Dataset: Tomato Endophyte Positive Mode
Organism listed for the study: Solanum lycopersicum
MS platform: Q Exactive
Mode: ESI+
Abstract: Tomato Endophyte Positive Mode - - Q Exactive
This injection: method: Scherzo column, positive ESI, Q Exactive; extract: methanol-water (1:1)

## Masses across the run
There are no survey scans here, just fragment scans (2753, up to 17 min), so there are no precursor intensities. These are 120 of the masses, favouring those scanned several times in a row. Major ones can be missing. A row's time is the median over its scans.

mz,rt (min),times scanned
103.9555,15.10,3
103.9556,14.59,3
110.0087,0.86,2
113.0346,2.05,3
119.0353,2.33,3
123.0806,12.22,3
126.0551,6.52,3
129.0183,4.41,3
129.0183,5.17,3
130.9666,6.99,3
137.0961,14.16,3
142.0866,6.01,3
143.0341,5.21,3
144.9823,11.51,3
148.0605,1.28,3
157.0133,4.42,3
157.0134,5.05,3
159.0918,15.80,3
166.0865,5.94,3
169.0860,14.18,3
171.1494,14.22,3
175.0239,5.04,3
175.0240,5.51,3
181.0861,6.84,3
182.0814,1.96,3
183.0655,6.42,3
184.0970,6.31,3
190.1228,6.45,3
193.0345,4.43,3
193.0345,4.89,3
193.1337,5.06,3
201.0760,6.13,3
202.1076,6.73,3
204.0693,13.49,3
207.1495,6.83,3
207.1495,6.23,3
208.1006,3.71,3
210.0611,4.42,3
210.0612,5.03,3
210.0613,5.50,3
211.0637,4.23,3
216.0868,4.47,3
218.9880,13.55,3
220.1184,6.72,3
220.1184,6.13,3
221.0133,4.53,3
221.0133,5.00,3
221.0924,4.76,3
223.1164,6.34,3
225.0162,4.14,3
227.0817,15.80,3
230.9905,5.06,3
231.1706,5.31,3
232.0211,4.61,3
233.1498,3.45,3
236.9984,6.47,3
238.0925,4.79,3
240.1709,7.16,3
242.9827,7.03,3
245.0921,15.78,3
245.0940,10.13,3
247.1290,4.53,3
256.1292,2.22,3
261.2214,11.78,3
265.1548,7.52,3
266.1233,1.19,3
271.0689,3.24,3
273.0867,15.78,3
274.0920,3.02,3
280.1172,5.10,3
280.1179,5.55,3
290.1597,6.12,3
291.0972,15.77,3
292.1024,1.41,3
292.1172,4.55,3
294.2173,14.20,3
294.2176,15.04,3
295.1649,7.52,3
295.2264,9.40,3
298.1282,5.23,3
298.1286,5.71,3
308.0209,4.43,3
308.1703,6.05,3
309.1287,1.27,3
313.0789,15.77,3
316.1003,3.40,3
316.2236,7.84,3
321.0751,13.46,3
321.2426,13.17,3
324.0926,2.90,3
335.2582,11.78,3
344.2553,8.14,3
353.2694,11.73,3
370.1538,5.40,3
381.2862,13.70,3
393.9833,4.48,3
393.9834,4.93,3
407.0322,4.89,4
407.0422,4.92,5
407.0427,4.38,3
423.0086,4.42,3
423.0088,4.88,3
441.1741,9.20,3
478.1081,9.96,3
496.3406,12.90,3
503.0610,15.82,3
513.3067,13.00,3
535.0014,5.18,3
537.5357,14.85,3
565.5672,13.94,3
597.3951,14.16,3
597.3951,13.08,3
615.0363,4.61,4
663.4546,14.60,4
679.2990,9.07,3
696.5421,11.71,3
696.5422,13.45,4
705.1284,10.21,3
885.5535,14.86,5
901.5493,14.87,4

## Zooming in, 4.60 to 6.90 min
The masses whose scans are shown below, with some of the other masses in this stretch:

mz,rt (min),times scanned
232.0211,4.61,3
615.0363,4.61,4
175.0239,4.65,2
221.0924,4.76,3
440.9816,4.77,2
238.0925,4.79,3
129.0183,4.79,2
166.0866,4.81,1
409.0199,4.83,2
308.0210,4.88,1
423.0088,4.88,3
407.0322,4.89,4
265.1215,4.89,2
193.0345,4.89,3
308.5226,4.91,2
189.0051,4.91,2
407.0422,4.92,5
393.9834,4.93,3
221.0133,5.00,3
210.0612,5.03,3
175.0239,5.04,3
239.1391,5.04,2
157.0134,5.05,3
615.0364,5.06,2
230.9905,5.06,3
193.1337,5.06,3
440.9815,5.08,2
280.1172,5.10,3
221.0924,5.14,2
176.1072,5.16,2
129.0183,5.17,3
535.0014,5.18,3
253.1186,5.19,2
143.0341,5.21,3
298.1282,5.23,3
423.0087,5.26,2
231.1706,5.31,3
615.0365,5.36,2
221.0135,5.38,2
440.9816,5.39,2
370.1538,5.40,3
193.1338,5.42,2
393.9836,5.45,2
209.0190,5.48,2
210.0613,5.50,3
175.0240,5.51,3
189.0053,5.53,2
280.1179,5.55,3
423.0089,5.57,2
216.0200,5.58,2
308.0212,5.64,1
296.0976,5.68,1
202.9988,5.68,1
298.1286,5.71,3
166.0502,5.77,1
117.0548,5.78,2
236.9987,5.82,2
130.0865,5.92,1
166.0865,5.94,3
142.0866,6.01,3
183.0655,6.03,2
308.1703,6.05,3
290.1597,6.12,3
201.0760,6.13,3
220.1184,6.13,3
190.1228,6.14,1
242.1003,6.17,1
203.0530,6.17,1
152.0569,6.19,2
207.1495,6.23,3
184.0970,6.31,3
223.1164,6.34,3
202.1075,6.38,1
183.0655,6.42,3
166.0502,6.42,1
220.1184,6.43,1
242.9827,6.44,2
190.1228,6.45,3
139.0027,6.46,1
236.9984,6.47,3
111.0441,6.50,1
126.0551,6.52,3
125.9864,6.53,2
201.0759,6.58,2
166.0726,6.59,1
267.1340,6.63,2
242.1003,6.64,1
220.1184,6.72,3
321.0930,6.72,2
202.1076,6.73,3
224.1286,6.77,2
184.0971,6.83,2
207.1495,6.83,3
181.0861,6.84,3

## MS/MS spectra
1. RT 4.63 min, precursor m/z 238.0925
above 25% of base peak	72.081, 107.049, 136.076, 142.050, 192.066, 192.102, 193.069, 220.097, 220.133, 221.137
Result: Ion formula probably C8H16NO7+. Another ion of the same compound would help confirm this.

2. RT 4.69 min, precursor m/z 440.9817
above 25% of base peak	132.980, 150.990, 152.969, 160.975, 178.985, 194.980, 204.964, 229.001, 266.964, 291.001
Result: Reads as inorganic or metal-containing ion.

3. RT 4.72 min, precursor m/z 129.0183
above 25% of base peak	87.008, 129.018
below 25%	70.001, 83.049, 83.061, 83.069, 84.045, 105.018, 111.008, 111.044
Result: Ion formula probably C5H5O4+.
Possible structures (probability):
0.05 2-methylidene-1,3-dioxane-4,6-dione, C=C1OC(=O)CC(=O)O1 as [M+H]+
0.05 Acetonedicarboxylic acid, O=C(O)CC(=O)CC(=O)O as [M+H-H2O]+
0.04 3-acetyloxy-3-oxopropanoic acid, CC(=O)OC(=O)CC(=O)O as [M+H-H2O]+
0.03 1,4-dioxepine-5,7-dione, O=C1CC(=O)OC=CO1 as [M+H]+
0.83 not listed
Fragment ions:
129.018: C5H5O4+ precursor
87.008: C3H3O3+ loss of C2H2O

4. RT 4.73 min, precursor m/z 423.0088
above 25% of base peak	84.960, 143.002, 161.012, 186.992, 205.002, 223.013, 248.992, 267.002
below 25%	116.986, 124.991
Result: Reads as metal adduct ion.

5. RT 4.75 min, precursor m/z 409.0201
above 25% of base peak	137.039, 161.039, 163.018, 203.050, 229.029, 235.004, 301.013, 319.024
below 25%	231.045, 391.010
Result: Reads as metal adduct ion.

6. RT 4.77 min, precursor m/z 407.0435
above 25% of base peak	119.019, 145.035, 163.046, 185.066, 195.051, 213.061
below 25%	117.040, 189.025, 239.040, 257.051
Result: Ion formula C12H16NaO14+; adduct and structure open. Likely class: Carboxylic acids and derivatives. Another ion of the same compound would help confirm this.
Fragment ions:
257.051: C7H13O10+ loss of C5H3NaO4
239.040: C7H11O9+ loss of C5H5NaO5
213.061: C6H13O8+ loss of C6H3NaO6
195.051: C6H11O7+
185.066: C5H13O7+

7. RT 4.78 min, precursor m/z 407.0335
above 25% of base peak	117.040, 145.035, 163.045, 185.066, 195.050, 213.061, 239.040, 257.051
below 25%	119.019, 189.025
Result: Candidate ion formulas, none certain: C14H10F3N2O9+ 0.29. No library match.

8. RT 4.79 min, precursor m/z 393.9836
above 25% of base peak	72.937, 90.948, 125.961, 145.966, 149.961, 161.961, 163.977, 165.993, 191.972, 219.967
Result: Reads as inorganic or metal-containing ion.

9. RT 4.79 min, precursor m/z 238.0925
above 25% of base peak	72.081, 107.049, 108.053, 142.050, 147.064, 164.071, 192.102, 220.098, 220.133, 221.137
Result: By mass alone: 72.081 C4H10N+. No formula scored well. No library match.

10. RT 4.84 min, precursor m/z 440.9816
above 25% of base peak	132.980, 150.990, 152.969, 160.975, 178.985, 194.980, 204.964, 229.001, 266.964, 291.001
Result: Reads as inorganic or metal-containing ion.

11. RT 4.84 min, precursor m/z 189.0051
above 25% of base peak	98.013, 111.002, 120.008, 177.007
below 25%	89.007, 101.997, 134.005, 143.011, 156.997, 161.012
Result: No formula scored well. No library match.

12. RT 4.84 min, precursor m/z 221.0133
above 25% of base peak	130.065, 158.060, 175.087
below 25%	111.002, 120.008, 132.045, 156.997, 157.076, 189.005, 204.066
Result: No formula scored well. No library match.

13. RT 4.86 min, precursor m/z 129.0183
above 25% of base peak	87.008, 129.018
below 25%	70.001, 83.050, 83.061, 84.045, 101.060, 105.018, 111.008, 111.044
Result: Ion formula probably C5H5O4+.
Possible structures for C5H4O4 [M+H]+ (probability):
0.11 2-methylidene-1,3-dioxane-4,6-dione, C=C1OC(=O)CC(=O)O1
0.08 1,4-dioxepine-5,7-dione, O=C1CC(=O)OC=CO1
0.05 1,5-dioxaspiro[3.3]heptane-2,6-dione, O=C1CC2(CC(=O)O2)O1
0.05 O=C1C=C(O)OC(=O)C1 (in silico)
0.05 4,5-dihydroxypyran-2-one, O=c1cc(O)c(O)co1
0.66 not listed
Fragment ions:
129.018: C5H5O4+ precursor
87.008: C3H3O3+ loss of C2H2O

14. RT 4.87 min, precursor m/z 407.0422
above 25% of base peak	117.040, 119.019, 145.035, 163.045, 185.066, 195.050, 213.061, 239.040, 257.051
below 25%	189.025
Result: Ion formula C12H16NaO14+; adduct and structure open. Likely class: Carboxylic acids and derivatives. Another ion of the same compound would help confirm this.
Fragment ions:
257.051: C7H13O10+ loss of C5H3NaO4
239.040: C7H11O9+ loss of C5H5NaO5
213.061: C6H13O8+ loss of C6H3NaO6
195.050: C6H11O7+
185.066: C5H13O7+

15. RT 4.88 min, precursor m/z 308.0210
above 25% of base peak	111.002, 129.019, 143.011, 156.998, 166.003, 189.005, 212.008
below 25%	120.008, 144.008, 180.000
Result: Likely calcium adduct ion: CaC9H15NO6Cl+.

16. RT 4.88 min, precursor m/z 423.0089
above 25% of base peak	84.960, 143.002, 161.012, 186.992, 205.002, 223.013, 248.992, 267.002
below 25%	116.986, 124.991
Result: Reads as metal adduct ion.

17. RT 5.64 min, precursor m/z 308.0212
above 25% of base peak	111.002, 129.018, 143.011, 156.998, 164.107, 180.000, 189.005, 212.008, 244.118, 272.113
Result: Likely calcium adduct ion: CaC9H15NO6Cl+.

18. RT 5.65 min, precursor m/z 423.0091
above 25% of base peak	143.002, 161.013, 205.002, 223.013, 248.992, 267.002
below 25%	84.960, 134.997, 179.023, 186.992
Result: Reads as metal adduct ion.

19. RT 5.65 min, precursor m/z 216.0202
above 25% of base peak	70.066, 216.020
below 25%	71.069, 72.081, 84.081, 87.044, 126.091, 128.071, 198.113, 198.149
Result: No formula scored well. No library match.

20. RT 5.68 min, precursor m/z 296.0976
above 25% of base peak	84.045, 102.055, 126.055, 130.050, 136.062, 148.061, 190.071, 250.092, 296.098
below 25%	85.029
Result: Likely formula C10H17NO9 ([M+H]+, ion C10H18NO9+). Likely class: Carboxylic acids and derivatives.
Possible structures for C10H17NO9 [M+H]+ (probability):
0.17 O=C(O)CCC(NCC(O)C(O)C(O)C(=O)O)C(=O)O (in silico)
0.83 not listed
Fragment ions:
296.098: C10H18NO9+ precursor
250.092: C9H16NO7+ loss of CH2O2
190.071: C7H12NO5+ loss of C3H6O4
148.061: C5H10NO4+ loss of C5H8O5
130.050: C5H8NO3+ loss of C5H10O6
126.055: C6H8NO2+ loss of C4H10O7
102.055: C4H8NO2+ loss of C6H10O7
85.029: C4H5O2+
84.045: C4H6NO+

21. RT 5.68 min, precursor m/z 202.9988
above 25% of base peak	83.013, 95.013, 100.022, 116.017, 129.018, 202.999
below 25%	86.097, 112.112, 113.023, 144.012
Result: No formula scored well. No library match.

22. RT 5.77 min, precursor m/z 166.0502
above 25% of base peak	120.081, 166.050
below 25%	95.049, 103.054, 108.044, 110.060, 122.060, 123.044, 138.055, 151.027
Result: Likely formula C8H7NO3 ([M+H]+, ion C8H8NO3+).

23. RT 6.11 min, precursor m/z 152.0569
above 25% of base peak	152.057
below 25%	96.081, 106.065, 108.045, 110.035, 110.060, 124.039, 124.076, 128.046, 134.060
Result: Ion formula C5H6N5O+; adduct and structure open.

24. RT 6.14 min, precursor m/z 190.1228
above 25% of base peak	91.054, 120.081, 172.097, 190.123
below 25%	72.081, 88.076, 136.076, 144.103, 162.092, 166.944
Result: Ion formula probably C12H16NO+.
Fragment ions:
190.123: C12H16NO+ precursor
162.092: C10H12NO+ loss of C2H4
136.076: C8H10NO+ loss of C4H6
120.081: C8H10N+ loss of C4H6O
91.054: C7H7+ loss of C5H9NO
88.076: C4H10NO+ loss of C8H6
72.081: C4H10N+ loss of C8H6O

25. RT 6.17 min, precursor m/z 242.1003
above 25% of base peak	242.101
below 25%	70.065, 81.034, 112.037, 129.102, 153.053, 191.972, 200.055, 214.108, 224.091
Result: [M+Na]+ of C9H17NO5, probably pantothenic acid, CC(C)(CO)C(O)C(=O)NCCC(=O)O.
Possible structures for C9H17NO5 [M+Na]+ (probability):
0.80 pantothenic acid, CC(C)(CO)C(O)C(=O)NCCC(=O)O
0.20 not listed
Fragment ions:
242.101: C9H17NNaO5+ precursor
153.053: C6H10NaO3+ loss of C3H7NO2
112.037: C3H7NNaO2+ loss of C6H10O3
81.034: C5H5O+
70.065: C4H8N+ loss of C5H9NaO5

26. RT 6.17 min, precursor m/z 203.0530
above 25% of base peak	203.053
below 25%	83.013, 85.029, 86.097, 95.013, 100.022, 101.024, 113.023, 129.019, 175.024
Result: By mass alone: 129.019 C5H5O4+. No formula scored well. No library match.

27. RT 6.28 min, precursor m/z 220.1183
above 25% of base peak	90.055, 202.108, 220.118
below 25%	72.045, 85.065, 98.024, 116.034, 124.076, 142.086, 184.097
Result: Elutes with scan 25, and the two masses fit one molecule, C9H17NO5, as [M+Na]+ there and [M+H]+ here. Neutral formula C9H17NO5 ([M+H]+); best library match pantothenic acid, SMILES CC(C)(CO)C(O)C(=O)NCCC(=O)O. Class: Organic oxygen compounds / Organooxygen compounds.
Fragment ions:
220.118: C9H18NO5+ precursor
202.108: C9H16NO4+ loss of H2O
184.097: C9H14NO3+ loss of 2 H2O
142.086: C7H12NO2+ loss of C2H6O3
124.076: C7H10NO+
116.034: C4H6NO3+ from *C(=O)NCCC(=O)O
98.024: C4H4NO2+
90.055: C3H8NO2+ loss of C6H10O3
85.065: C5H9O+ loss of C4H9NO4
72.045: C3H6NO+ loss of C6H12O4

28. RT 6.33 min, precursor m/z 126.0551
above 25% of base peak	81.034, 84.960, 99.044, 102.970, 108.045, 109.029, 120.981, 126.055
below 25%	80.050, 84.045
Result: Likely formula C6H7NO2 ([M+H]+, ion C6H8NO2+).
Possible structures for C6H7NO2 [M+H]+ (probability):
0.09 4-Aminocatechol, Nc1ccc(O)c(O)c1
0.05 aminohydroquinone, Nc1cc(O)ccc1O
0.86 not listed
Fragment ions:
126.055: C6H8NO2+ precursor
109.029: C6H5O2+ loss of NH3
108.045: C6H6NO+ loss of H2O
99.044: C5H7O2+ loss of HCN
84.045: C4H6NO+ loss of C2H2O
81.034: C5H5O+ loss of CH3NO
80.050: C5H6N+ loss of CH2O2

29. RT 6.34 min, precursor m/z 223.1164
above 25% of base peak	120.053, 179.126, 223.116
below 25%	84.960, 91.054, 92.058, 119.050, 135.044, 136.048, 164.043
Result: Ion formula C12H16NO3+; adduct and structure open. The selected precursor is its M+1 isotope peak.

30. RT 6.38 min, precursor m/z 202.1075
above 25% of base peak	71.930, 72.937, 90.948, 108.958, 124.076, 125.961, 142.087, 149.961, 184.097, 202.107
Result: Ion formula probably C9H16NO4+. Some main peaks are unassigned, so the spectrum may be mixed.

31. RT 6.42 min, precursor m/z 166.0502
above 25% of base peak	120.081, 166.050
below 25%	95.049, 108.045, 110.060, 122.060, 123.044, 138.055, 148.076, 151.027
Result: Likely formula C8H7NO3 ([M+H]+, ion C8H8NO3+).
Possible structures for C8H7NO3 [M+H]+ (probability):
0.44 Coixol, COc1ccc2nc(O)oc2c1
0.11 5-methoxy-3H-1,3-benzoxazol-2-one, COc1ccc2oc(=O)[nH]c2c1
0.45 not listed
Fragment ions:
166.050: C8H8NO3+ precursor
151.027: C7H5NO3+•
138.055: C7H8NO2+ loss of CO
123.044: C7H7O2+ loss of HNCO
122.060: C7H8NO+ loss of CO2
110.060: C6H8NO+ loss of C2O2
108.045: C6H6NO+ loss of C2H2O2
95.049: C6H7O+ loss of C2HNO2

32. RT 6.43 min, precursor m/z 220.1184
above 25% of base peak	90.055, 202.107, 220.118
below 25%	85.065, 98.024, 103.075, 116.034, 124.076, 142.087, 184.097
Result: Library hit: pantothenic acid; C9H17NO5; [M+H]+; CC(C)(CO)C(O)C(=O)NCCC(=O)O. (Organooxygen compounds).
Fragment ions:
220.118: C9H18NO5+ precursor
202.107: C9H16NO4+ loss of H2O
184.097: C9H14NO3+ loss of 2 H2O
142.087: C7H12NO2+ loss of C2H6O3
124.076: C7H10NO+
116.034: C4H6NO3+ from *C(=O)NCCC(=O)O
103.075: C5H11O2+ from *C(O)C(C)(C)CO
98.024: C4H4NO2+
90.055: C3H8NO2+ loss of C6H10O3
85.065: C5H9O+ loss of C4H9NO4

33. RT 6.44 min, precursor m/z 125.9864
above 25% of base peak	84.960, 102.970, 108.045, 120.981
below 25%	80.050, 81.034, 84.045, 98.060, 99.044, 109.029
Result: Likely calcium adduct ion: CaC3H4NO2+.

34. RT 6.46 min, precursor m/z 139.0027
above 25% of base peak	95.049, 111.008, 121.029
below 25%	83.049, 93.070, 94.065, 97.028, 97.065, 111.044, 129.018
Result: Ion formula C6H3O4+; adduct and structure open. Some main peaks are unassigned, so the spectrum may be mixed.

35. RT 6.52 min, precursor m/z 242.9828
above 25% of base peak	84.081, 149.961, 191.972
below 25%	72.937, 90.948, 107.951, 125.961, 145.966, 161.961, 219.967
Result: Reads as inorganic or metal-containing ion.

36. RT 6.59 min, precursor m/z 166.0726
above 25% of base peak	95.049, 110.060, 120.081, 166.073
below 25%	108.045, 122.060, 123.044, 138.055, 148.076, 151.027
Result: Likely formula C6H7N5O ([M+H]+, ion C6H8N5O+).

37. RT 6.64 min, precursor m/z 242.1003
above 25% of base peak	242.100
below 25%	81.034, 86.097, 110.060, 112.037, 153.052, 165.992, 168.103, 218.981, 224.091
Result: [M+Na]+ of C9H17NO5, probably pantothenic acid, CC(C)(CO)C(O)C(=O)NCCC(=O)O.
Possible structures for C9H17NO5 [M+Na]+ (probability):
0.81 pantothenic acid, CC(C)(CO)C(O)C(=O)NCCC(=O)O
0.19 not listed
Fragment ions:
242.100: C9H17NNaO5+ precursor
224.091: C9H15NNaO4+ loss of H2O
168.103: C9H14NO2+
153.052: C6H10NaO3+ loss of C3H7NO2
112.037: C3H7NNaO2+ loss of C6H10O3
110.060: C6H8NO+
86.097: C5H12N+ loss of C4H5NaO5
81.034: C5H5O+

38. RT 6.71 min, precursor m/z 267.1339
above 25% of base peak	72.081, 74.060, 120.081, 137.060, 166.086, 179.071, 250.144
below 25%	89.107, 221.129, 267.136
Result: Ion formula probably C13H19N2O4+.
Fragment ions:
267.136: C13H19N2O4+ precursor
221.129: C12H17N2O2+ loss of CH2O2
179.071: C10H11O3+ loss of C3H8N2O
166.086: C9H12NO2+ loss of C4H7NO2
137.060: C8H9O2+ loss of C5H10N2O2
120.081: C8H10N+ loss of C5H9NO4
74.060: C3H8NO+ loss of C10H11NO3
72.081: C4H10N+ loss of C9H9NO4

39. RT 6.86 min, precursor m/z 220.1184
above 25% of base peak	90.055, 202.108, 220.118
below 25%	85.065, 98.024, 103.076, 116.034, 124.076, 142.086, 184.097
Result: This mass peaks at the same time as that of scan 37, and the two masses fit one molecule, C9H17NO5, as [M+Na]+ there and [M+H]+ here. C9H17NO5, seen as [M+H]+. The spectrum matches pantothenic acid, OCC(C)(C)C(O)C(=O)NCCC(=O)O (MSI level 2). Class: Organooxygen compounds.
Fragment ions:
220.118: C9H18NO5+ precursor
202.108: C9H16NO4+ loss of H2O
184.097: C9H14NO3+ loss of 2 H2O
142.086: C7H12NO2+ loss of C2H6O3
124.076: C7H10NO+
116.034: C4H6NO3+ from *C(=O)NCCC(=O)O
103.076: C5H11O2+ from *C(O)C(C)(C)CO
98.024: C4H4NO2+
90.055: C3H8NO2+ loss of C6H10O3
85.065: C5H9O+ loss of C4H9NO4

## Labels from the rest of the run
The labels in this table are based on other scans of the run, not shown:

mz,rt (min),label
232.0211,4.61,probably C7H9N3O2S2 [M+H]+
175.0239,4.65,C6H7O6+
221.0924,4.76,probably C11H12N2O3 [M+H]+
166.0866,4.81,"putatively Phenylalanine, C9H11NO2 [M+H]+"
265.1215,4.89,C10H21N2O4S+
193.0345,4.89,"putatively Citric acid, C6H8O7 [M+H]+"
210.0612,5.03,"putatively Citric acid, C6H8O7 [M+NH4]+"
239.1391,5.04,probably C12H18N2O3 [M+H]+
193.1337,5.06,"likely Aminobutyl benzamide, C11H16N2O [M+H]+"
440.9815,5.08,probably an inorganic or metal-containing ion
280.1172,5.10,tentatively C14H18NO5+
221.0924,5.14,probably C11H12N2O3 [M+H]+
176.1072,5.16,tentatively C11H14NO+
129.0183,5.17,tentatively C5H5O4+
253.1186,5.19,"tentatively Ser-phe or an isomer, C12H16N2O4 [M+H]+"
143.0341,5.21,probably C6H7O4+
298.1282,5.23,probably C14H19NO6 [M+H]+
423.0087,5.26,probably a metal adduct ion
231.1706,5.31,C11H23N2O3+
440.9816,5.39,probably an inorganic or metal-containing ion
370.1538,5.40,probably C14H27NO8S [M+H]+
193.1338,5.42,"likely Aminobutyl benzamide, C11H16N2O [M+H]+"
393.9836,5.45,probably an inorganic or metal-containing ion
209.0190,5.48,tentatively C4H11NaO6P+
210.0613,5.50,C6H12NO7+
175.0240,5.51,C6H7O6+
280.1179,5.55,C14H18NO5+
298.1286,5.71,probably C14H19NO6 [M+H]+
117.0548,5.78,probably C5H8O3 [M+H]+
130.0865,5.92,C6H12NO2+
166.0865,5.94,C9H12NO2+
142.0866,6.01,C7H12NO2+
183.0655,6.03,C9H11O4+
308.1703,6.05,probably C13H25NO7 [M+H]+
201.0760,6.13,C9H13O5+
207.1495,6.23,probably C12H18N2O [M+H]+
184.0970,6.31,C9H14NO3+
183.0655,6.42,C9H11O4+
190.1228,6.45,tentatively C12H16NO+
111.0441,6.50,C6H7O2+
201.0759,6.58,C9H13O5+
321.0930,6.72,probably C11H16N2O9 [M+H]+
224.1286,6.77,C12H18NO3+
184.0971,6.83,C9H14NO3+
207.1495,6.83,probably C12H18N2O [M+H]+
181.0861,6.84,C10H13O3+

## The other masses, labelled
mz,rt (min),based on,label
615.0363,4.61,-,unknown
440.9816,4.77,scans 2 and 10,probably an inorganic or metal-containing ion
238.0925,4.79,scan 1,tentatively C8H16NO7+
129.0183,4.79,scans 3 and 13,tentatively C5H5O4+
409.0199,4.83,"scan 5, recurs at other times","probably a metal adduct ion (perhaps background, or a peak's tail)"
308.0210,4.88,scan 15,probably a calcium adduct ion
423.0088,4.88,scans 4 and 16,probably a metal adduct ion
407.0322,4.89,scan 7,unknown
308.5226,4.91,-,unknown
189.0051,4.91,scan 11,unknown
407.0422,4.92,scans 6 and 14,probably C12H16NaO14+
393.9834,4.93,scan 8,probably an inorganic or metal-containing ion
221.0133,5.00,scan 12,unknown
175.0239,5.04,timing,probably [M+H-H2O]+ of the molecule that gives 210.0612 (putatively Citric acid)
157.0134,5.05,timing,probably [M+H-2H2O]+ of the molecule that gives 210.0612 (putatively Citric acid)
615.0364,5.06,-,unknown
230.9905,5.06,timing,probably [M+K]+ of the molecule that gives 210.0612 (putatively Citric acid)
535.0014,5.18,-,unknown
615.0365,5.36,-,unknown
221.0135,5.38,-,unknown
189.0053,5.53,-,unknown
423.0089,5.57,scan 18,probably a metal adduct ion
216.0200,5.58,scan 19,unknown
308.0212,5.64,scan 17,probably a calcium adduct ion
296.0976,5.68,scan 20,probably C10H17NO9 [M+H]+
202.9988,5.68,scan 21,unknown
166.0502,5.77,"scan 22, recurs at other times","probably C8H7NO3 [M+H]+ (perhaps background, or a peak's tail)"
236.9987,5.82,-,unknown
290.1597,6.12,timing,probably [M+H-H2O]+ of the molecule that gives 308.1703 (C13H25NO7)
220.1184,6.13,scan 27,"putatively pantothenic acid, C9H17NO5 [M+H]+"
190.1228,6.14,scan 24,tentatively C12H16NO+
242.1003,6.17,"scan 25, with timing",probably [M+Na]+ of the molecule that gives 220.1184 (putatively pantothenic acid)
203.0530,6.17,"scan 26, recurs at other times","unknown (perhaps background, or a peak's tail)"
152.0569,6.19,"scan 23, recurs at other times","probably C5H6N5O+ (perhaps background, or a peak's tail)"
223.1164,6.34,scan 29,perhaps an isotope peak of C12H16NO3+
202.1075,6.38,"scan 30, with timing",probably [M+H-H2O]+ of the molecule that gives 220.1184 (putatively pantothenic acid)
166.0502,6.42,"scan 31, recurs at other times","probably C8H7NO3 [M+H]+ (perhaps background, or a peak's tail)"
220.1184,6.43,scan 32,"putatively pantothenic acid, C9H17NO5 [M+H]+"
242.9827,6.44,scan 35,probably an inorganic or metal-containing ion
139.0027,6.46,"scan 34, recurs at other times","probably C6H3O4+ (the spectrum may be mixed) (perhaps background, or a peak's tail)"
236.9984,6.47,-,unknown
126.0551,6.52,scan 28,probably C6H7NO2 [M+H]+
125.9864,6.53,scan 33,probably a calcium adduct ion
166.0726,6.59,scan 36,probably C6H7N5O [M+H]+
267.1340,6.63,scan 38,tentatively C13H19N2O4+
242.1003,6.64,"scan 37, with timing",probably [M+Na]+ of the molecule that gives 220.1184 (putatively pantothenic acid)
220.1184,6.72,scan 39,"putatively pantothenic acid, C9H17NO5 [M+H]+"
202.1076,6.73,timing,probably [M+H-H2O]+ of the molecule that gives 220.1184 (putatively pantothenic acid)

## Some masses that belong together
- At 5.03 min, 4 masses probably come from one molecule, putatively Citric acid (C6H8O7): 210.0612 [M+NH4]+, 230.9905 [M+K]+, 175.0239 [M+H-H2O]+ and 157.0134 [M+H-2H2O]+.
- At 6.05 min, 2 masses probably come from one molecule, C13H25NO7: 308.1703 [M+H]+ and 290.1597 [M+H-H2O]+.
- At 6.13 min, 2 masses probably come from one molecule, putatively pantothenic acid (C9H17NO5): 220.1184 [M+H]+ and 242.1003 [M+Na]+.
- At 6.43 min, 2 masses probably come from one molecule, putatively pantothenic acid (C9H17NO5): 220.1184 [M+H]+ and 202.1075 [M+H-H2O]+.
- At 6.72 min, 3 masses probably come from one molecule, putatively pantothenic acid (C9H17NO5): 220.1184 [M+H]+, 242.1003 [M+Na]+ and 202.1076 [M+H-H2O]+.